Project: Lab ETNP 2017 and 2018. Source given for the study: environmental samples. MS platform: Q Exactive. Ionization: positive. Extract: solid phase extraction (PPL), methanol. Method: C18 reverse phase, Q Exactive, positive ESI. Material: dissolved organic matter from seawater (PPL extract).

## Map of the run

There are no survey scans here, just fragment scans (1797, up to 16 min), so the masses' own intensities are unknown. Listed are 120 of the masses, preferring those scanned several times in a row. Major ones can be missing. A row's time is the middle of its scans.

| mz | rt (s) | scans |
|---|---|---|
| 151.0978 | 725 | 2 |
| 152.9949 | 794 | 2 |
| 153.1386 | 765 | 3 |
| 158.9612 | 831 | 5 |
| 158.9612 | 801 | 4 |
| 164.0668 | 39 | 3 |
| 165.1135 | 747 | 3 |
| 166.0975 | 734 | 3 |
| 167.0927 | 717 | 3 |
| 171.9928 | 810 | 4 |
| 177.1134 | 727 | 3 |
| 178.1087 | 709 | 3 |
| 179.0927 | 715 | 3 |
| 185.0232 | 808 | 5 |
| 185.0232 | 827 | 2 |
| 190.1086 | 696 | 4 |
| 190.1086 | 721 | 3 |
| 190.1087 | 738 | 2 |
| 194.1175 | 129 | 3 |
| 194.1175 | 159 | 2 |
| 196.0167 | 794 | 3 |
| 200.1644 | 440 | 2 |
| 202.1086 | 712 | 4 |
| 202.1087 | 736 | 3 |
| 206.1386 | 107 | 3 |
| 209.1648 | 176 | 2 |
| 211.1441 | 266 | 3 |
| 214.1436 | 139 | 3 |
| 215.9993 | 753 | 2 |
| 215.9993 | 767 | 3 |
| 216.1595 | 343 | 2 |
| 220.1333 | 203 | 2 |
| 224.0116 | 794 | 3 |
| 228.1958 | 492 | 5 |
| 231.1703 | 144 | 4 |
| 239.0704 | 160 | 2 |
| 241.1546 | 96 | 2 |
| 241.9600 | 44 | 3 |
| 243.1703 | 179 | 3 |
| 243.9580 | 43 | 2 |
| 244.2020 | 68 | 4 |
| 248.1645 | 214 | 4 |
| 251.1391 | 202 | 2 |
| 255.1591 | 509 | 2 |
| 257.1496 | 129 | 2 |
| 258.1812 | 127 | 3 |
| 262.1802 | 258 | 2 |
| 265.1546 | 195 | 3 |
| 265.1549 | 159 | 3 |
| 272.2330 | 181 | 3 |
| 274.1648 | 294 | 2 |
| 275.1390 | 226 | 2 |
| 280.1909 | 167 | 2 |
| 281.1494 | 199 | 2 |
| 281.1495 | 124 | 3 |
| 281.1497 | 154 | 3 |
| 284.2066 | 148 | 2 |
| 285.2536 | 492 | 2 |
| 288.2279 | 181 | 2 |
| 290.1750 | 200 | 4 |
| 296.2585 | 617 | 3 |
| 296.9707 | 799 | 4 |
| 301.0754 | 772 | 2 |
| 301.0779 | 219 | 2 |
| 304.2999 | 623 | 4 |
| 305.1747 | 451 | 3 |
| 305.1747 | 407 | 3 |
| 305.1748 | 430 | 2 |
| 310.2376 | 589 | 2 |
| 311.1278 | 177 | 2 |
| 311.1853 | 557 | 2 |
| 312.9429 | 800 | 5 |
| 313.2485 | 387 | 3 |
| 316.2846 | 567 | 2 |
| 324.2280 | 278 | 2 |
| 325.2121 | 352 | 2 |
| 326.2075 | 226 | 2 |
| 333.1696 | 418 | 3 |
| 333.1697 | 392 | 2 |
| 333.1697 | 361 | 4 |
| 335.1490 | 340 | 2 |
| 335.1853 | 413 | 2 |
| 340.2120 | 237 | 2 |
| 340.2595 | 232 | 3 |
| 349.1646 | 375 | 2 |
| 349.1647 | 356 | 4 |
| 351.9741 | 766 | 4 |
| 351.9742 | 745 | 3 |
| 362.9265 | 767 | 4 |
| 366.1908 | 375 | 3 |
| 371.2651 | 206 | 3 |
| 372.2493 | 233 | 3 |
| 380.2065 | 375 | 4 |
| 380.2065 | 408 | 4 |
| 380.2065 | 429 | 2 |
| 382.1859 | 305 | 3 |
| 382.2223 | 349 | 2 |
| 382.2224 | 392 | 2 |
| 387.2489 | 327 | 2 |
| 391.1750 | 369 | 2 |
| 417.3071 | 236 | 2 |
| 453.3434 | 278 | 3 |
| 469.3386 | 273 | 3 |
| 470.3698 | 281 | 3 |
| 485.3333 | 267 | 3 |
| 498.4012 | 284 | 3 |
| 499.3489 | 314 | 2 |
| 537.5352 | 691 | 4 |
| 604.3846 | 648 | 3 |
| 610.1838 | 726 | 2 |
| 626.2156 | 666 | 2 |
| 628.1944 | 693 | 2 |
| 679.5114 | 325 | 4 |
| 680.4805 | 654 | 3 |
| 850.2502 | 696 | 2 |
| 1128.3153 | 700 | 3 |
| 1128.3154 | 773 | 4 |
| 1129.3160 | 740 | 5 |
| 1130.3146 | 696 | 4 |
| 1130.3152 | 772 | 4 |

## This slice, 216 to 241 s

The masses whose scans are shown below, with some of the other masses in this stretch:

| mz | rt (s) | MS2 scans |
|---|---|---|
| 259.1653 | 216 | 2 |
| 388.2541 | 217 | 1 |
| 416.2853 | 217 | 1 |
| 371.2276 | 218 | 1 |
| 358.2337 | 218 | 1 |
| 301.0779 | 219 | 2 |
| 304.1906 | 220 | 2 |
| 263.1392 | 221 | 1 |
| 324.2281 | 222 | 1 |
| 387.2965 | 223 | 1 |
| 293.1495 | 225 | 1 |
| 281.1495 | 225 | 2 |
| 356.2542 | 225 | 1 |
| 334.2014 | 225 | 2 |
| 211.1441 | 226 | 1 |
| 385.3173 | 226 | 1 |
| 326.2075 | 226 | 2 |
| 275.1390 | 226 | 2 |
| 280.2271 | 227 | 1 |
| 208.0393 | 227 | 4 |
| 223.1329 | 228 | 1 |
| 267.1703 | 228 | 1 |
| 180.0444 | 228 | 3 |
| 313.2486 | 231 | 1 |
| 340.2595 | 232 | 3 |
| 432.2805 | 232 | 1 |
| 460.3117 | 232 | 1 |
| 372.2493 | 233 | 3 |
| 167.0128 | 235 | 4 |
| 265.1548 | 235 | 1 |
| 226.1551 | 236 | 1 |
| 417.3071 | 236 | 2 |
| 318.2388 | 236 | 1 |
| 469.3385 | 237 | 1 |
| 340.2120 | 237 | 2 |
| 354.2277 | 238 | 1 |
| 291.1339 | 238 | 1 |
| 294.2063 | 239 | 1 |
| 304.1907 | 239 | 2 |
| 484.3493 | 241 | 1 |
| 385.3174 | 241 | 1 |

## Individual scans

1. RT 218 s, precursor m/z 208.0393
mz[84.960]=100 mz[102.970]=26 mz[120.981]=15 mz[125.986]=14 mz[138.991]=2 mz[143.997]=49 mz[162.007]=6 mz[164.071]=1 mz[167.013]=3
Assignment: Probably not a sample metabolite as such: calcium adduct ion, CaC7H10N3O2+. (p = 0.80)

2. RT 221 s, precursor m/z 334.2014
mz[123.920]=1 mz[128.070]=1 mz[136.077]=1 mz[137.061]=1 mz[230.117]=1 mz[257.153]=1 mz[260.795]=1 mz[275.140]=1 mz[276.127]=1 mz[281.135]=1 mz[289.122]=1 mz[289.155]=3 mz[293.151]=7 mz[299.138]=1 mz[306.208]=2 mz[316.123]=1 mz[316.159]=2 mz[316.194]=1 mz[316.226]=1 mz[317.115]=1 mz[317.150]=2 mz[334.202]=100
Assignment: Tentative composition C19H28NO4+. A better scan would help confirm this.

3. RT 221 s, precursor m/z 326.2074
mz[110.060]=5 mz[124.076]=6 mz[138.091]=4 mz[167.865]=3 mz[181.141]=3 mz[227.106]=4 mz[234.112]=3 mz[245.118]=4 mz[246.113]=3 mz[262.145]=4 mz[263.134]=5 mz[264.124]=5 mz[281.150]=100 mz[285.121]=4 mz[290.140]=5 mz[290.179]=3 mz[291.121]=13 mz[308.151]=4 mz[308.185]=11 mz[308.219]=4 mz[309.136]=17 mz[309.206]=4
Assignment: Losses from the precursor: C2H7N to 281.150. Fragments with one fitting formula: 124.076 C7H10NO+.

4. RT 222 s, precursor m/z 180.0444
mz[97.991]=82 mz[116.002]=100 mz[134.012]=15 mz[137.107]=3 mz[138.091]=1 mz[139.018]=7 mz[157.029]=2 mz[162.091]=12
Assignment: Probably not a sample metabolite as such: calcium adduct ion, CaC6H10N3O+. (p = 0.90)

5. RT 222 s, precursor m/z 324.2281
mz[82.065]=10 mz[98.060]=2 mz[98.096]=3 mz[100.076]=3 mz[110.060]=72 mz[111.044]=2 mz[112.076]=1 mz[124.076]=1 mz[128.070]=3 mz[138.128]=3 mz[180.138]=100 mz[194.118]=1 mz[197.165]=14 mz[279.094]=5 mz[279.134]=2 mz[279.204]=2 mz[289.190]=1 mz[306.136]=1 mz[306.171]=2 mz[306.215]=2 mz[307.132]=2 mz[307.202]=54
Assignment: Composition C17H30N3O3+; not identified further. (p = 0.97).
Peaks:
  82.065 C5H8N+
  110.060 C6H8NO+
  180.138 C11H18NO+ loss of C6H12N2O2
  197.165 C11H21N2O+ loss of C6H9NO2
  307.202 C17H27N2O3+ loss of NH3

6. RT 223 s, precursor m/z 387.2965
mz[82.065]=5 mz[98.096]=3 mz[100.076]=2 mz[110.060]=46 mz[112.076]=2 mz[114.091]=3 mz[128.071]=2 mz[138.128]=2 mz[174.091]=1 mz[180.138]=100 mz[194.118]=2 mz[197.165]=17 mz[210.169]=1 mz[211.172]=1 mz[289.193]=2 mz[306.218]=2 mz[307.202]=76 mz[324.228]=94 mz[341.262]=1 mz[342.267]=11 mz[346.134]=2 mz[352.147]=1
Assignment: Fragments with one fitting formula: 110.060 C6H8NO+, 82.065 C5H8N+. Tentative formulas, best first: C19H39N4O4+ 0.35.

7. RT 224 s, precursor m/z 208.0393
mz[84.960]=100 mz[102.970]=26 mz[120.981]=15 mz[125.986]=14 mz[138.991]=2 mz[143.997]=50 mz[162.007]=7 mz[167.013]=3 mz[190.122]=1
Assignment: Probably not a sample metabolite as such: calcium adduct ion, CaC7H10N3O2+. (p = 0.80)

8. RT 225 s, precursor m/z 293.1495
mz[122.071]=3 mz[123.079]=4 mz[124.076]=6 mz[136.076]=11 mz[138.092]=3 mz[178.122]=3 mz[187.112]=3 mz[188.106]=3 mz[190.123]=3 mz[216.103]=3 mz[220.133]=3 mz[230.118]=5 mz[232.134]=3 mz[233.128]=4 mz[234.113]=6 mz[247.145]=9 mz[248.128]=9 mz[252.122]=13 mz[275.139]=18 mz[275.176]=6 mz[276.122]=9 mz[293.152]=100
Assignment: Losses from the precursor: H2O to 275.139, CH3NO to 248.128, CH2O2 to 247.145, C2H4O2 to 233.128. Fragments with one fitting formula: 138.092 C8H12NO+, 136.076 C8H10NO+, 124.076 C7H10NO+, 122.071 C6H8N3+. Often a marker: 136.076 (tyrosine immonium); isomers are possible.

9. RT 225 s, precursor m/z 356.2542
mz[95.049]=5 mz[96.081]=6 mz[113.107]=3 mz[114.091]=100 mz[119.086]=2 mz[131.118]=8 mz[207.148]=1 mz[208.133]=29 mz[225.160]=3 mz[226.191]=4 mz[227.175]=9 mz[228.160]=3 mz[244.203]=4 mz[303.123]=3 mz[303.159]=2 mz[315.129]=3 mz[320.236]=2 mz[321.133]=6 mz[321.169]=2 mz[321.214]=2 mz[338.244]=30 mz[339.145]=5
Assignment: Likely formula C18H33N3O4 ([M+H]+, ion C18H34N3O4+). (p = 0.94).
Candidates for C18H33N3O4 [M+H]+, with the chance of each:
  0.23 CC(=O)CCCC(=O)NCCCCCC(=O)NCCCCCC(N)=O (in silico)
  0.77 not listed
Peaks:
  95.049 C6H7O+
  96.081 C6H10N+
  114.091 C6H12NO+
  131.118 C6H15N2O+
  208.133 C12H18NO2+ loss of C6H16N2O2
  226.191 C12H24N3O+ loss of C6H10O3
  227.175 C12H23N2O2+ loss of C6H11NO2
  244.203 C12H26N3O2+ loss of C6H8O2
  338.244 C18H32N3O3+ loss of H2O

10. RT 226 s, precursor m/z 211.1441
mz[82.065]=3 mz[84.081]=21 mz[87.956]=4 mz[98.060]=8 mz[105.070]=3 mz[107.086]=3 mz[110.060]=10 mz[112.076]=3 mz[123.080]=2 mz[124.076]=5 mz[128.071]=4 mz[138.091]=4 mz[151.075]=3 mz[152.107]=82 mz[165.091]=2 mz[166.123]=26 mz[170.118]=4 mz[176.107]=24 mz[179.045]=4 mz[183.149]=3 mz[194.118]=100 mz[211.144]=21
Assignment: Composition C11H19N2O2+; not identified further. (p = 1.00).
Peaks:
  84.081 C5H10N+ loss of C6H9NO2
  98.060 C5H8NO+ loss of C6H11NO
  110.060 C6H8NO+ loss of C5H11NO
  124.076 C7H10NO+ loss of C4H9NO
  138.091 C8H12NO+ loss of C3H7NO
  152.107 C9H14NO+ loss of C2H5NO
  166.123 C10H16NO+ loss of CH3NO
  176.107 C11H14NO+ loss of H2O + NH3
  194.118 C11H16NO2+ loss of NH3
  211.144 C11H19N2O2+ (precursor)

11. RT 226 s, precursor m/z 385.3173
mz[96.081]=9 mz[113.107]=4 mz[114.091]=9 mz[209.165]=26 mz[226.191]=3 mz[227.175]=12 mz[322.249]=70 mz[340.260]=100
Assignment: Losses from the precursor: C2H7N to 340.260. Tentative formulas, best first: C20H41N4O3+ 0.82. The first would be C20H40N4O3 as [M+H]+. Under C20H41N4O3+: fragments: 340.260 C18H34N3O3+, 322.249 C18H32N3O2+, 227.175 C12H23N2O2+, 209.165 C12H21N2O+, 114.091 C6H12NO+, 96.081 C6H10N+.

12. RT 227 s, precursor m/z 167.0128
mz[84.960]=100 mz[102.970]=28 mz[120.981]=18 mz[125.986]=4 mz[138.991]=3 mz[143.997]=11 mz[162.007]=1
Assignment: Reads as inorganic or metal-containing ion. (p = 0.80)

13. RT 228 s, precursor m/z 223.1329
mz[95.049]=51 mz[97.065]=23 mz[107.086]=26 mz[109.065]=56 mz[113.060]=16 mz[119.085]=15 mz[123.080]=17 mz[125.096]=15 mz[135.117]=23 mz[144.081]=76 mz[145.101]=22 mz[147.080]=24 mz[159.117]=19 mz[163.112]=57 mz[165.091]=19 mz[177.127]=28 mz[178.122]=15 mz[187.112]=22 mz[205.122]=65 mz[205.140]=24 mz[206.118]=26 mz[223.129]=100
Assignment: Losses from the precursor: H2O to 205.122, 2 H2O to 187.112, CH2O2 to 177.127, C2H4O2 to 163.112. Fragments with one fitting formula: 163.112 C11H15O+, 159.117 C12H15+, 145.101 C11H13+, 144.081 C10H10N+, 135.117 C10H15+, 125.096 C8H13O+, 123.080 C8H11O+, 119.085 C9H11+, 113.060 C6H9O2+, 109.065 C7H9O+, 107.086 C8H11+, 97.065 C6H9O+, 95.049 C6H7O+.

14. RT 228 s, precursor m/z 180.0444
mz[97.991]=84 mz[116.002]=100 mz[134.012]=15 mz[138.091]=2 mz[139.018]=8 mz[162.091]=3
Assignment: Probably not a sample metabolite as such: calcium adduct ion, CaC6H10N3O+. (p = 0.90)

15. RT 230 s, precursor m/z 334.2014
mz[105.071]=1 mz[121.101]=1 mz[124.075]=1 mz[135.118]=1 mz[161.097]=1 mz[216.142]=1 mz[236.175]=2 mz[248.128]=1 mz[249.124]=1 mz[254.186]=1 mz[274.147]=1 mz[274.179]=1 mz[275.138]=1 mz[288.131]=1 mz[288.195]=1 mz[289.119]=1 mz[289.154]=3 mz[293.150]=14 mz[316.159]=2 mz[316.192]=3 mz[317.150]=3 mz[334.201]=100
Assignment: Tentative composition C19H28NO4+.

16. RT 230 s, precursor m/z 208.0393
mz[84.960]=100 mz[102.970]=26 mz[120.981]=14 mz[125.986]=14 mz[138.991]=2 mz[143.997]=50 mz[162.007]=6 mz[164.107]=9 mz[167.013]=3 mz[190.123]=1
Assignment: Probably not a sample metabolite as such: calcium adduct ion, CaC7H10N3O2+. (p = 0.80)

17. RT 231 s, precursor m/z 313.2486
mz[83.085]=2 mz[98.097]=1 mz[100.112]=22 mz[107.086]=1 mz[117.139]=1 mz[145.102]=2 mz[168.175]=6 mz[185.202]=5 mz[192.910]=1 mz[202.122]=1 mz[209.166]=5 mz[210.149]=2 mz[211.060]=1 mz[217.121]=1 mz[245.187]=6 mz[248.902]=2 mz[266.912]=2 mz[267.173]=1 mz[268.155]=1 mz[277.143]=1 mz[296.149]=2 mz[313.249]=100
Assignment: Likely formula C17H32N2O3 ([M+H]+, ion C17H33N2O3+). (p = 0.83). Likely class: Fatty Acyls.
Candidates for C17H32N2O3 [M+H]+, with the chance of each:
  0.17 O=C(O)CCCCC(=O)NCCCCCCNC1CCCC1 (in silico)
  0.83 not listed
Peaks:
  83.085 C6H11+
  98.097 C6H12N+
  100.112 C6H14N+
  107.086 C8H11+
  117.139 C6H17N2+ loss of C11H16O3
  145.102 C11H13+
  168.175 C11H22N+ loss of C6H11NO3
  185.202 C11H25N2+ loss of C6H8O3
  209.166 C12H21N2O+ loss of C5H12O2
  210.149 C12H20NO2+ loss of C5H13NO
  245.187 C12H25N2O3+ loss of C5H8
  313.249 C17H33N2O3+ (precursor)

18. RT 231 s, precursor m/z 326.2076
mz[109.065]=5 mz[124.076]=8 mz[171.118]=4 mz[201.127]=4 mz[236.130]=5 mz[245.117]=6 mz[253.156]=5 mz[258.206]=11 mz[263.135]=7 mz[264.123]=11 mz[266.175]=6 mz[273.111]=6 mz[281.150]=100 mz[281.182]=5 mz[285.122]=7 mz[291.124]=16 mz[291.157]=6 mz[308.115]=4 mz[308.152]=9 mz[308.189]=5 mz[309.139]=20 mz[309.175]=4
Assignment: Losses from the precursor: C2H7N to 281.150. Fragments with one fitting formula: 124.076 C7H10NO+, 109.065 C7H9O+. Tentative formulas, best first: C16H28N3O4+ 0.13.

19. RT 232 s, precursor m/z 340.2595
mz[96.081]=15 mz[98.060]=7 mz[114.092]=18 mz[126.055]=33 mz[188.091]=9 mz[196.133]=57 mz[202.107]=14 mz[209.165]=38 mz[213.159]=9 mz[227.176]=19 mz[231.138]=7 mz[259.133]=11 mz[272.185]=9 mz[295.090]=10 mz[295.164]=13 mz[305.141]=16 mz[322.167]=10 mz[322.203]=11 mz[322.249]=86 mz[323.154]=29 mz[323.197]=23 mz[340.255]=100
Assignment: Losses from the precursor: H2O to 322.249. Tentative formulas, best first: C18H34N3O3+ 0.89. The first would be C18H33N3O3 as [M+H]+. Under C18H34N3O3+: assigned product ions: 322.249 C18H32N3O2+, 227.176 C12H23N2O2+, 213.159 C11H21N2O2+, 209.165 C12H21N2O+, 196.133 C11H18NO2+, 126.055 C6H8NO2+, 114.092 C6H12NO+, 98.060 C5H8NO+, 96.081 C6H10N+.

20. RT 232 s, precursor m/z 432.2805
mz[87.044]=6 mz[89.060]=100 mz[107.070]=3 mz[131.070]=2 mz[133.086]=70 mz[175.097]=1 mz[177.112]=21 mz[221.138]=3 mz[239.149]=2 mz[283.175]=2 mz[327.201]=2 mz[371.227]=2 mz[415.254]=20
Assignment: [M+NH4]+ of C18H38O10, probably Nonaethylene glycol, OCCOCCOCCOCCOCCOCCOCCOCCOCCO. (p = 0.88). Likely class: Organooxygen compounds.
Candidates for C18H38O10 [M+NH4]+, with the chance of each:
  0.88 Nonaethylene glycol, OCCOCCOCCOCCOCCOCCOCCOCCOCCO
  0.12 not listed
Peaks:
  87.044 C4H7O2+
  89.060 C4H9O2+ (piece *CCOCCO)
  133.086 C6H13O3+ (piece *CCOCCOCCO)
  177.112 C8H17O4+ (piece *CCOCCOCCOCCO)
  415.254 C18H39O10+ loss of NH3

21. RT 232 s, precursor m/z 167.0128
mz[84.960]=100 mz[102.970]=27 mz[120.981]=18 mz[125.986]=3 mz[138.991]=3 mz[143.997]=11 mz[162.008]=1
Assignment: Reads as inorganic or metal-containing ion. (p = 0.80)

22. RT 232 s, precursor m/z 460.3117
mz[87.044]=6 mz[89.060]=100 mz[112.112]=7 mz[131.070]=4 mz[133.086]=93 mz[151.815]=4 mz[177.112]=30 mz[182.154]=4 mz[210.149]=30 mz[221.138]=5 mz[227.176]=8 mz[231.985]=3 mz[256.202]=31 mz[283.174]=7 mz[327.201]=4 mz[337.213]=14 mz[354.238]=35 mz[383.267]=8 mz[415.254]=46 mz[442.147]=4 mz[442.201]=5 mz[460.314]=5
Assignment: Tentative composition C20H46NO10+. (p = 0.90). Likely class: Organooxygen compounds.
Peaks:
  87.044 C4H7O2+
  89.060 C4H9O2+
  131.070 C6H11O3+
  133.086 C6H13O3+
  177.112 C8H17O4+
  210.149 C12H20NO2+
  221.138 C10H21O5+
  415.254 C18H39O10+ loss of C2H7N
  460.314 C20H46NO10+ (precursor)

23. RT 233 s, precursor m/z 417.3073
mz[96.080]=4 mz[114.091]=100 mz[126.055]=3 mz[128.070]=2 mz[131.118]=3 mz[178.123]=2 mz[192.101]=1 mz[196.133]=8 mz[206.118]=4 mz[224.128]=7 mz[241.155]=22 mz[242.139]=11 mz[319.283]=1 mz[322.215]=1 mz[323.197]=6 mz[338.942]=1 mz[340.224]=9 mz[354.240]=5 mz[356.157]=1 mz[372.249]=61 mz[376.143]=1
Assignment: Losses from the precursor: C2H7N to 372.249. Tentative formulas, best first: C20H41N4O5+ 0.57. The first would be C20H40N4O5 as [M+H]+. Under C20H41N4O5+: assigned ions: 372.249 C18H34N3O5+, 354.240 C18H32N3O4+, 340.224 C17H30N3O4+, 242.139 C12H20NO4+, 241.155 C12H21N2O3+, 224.128 C12H18NO3+, 206.118 C12H16NO2+, 196.133 C11H18NO2+, 114.091 C6H12NO+, 96.080 C6H10N+.

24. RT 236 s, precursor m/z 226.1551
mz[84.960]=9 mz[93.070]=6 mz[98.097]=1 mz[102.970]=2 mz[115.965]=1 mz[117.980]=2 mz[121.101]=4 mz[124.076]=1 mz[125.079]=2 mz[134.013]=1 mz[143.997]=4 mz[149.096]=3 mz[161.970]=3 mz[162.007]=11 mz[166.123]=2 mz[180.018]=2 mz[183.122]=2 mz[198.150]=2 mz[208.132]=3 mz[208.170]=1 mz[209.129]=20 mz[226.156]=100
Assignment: Tentative composition C11H20N3O2+. (p = 0.65).
Peaks:
  93.070 C7H9+ loss of C4H11N3O2
  98.097 C6H12N+ loss of C5H8N2O2
  121.101 C9H13+ loss of C2H7N3O2
  124.076 C7H10NO+ loss of C4H10N2O
  149.096 C10H13O+ loss of CH7N3O
  166.123 C10H16NO+ loss of CH4N2O
  209.129 C11H17N2O2+ loss of NH3
  226.156 C11H20N3O2+ (precursor)

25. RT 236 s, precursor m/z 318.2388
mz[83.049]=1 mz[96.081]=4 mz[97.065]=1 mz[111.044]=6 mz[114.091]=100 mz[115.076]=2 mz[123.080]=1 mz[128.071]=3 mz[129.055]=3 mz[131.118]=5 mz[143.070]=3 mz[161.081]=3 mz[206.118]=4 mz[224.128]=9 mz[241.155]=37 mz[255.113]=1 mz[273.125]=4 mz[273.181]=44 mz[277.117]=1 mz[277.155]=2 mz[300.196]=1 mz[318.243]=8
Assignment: Likely formula C15H28N2O4 ([M+NH4]+, ion C15H32N3O4+). (p = 0.75).
Peaks:
  96.081 C6H10N+
  111.044 C6H7O2+
  114.091 C6H12NO+
  131.118 C6H15N2O+ loss of C9H17NO3
  241.155 C12H21N2O3+
  273.181 C13H25N2O4+ loss of C2H7N

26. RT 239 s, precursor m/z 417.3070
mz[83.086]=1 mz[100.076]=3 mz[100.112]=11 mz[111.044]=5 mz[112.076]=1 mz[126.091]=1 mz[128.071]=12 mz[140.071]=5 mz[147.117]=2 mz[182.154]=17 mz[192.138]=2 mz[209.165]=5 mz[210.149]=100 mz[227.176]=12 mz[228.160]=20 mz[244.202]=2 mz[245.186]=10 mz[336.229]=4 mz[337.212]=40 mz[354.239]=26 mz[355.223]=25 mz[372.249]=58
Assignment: Losses from the precursor: C2H7N to 372.249. Fragments with one fitting formula: 128.071 C6H10NO2+, 111.044 C6H7O2+, 100.112 C6H14N+. Tentative formulas, best first: C20H41N4O5+ 0.29.

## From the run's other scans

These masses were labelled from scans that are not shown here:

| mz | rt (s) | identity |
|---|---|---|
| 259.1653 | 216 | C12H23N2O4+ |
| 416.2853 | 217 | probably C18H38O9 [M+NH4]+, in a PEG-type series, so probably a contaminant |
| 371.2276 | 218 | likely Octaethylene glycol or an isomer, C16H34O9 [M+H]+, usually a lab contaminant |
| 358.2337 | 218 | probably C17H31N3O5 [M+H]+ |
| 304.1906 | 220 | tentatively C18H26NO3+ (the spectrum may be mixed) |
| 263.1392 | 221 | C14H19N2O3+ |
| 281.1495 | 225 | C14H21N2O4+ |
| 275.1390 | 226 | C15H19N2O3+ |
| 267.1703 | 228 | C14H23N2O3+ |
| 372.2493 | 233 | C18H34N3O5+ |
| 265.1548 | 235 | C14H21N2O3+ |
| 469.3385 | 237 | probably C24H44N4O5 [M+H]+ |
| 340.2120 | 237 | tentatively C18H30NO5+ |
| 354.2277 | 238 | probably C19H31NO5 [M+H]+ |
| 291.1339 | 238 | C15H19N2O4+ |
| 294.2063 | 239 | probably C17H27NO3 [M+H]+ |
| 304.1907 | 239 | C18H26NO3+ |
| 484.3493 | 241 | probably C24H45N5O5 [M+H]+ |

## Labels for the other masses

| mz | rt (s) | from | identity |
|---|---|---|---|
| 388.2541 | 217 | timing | probably [M+NH4]+ of the molecule that gives 371.2276 (likely Octaethylene glycol or an isomer), usually a lab contaminant |
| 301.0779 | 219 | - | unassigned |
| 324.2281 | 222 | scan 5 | C17H30N3O3+ |
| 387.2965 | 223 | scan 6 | unassigned |
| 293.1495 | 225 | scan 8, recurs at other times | unassigned (perhaps background, or a peak's tail) |
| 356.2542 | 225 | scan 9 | probably C18H33N3O4 [M+H]+ |
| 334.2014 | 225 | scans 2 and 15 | tentatively C19H28NO4+ |
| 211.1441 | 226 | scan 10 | C11H19N2O2+ |
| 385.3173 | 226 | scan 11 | unassigned |
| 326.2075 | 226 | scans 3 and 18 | unassigned |
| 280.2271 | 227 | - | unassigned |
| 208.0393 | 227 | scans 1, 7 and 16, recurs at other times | probably a calcium adduct ion (perhaps background, or a peak's tail) |
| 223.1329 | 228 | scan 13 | unassigned |
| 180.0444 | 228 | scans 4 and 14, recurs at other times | probably a calcium adduct ion (perhaps background, or a peak's tail) |
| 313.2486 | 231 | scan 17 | probably C17H32N2O3 [M+H]+ |
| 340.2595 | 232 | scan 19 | unassigned |
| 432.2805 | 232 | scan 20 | likely Nonaethylene glycol, C18H38O10 [M+NH4]+, usually a lab contaminant |
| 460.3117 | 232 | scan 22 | tentatively C20H46NO10+, in a PEG-type series, so probably a contaminant |
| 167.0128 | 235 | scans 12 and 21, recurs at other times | probably an inorganic or metal-containing ion (perhaps background, or a peak's tail) |
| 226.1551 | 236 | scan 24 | tentatively C11H20N3O2+ |
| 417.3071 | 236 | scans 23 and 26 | unassigned |
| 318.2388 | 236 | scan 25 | probably C15H28N2O4 [M+NH4]+ |
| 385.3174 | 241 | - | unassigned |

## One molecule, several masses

- At 218 s, 2 masses probably come from one molecule, likely Octaethylene glycol or an isomer (C16H34O9), usually a lab contaminant: 371.2276 [M+H]+ and 388.2541 [M+NH4]+.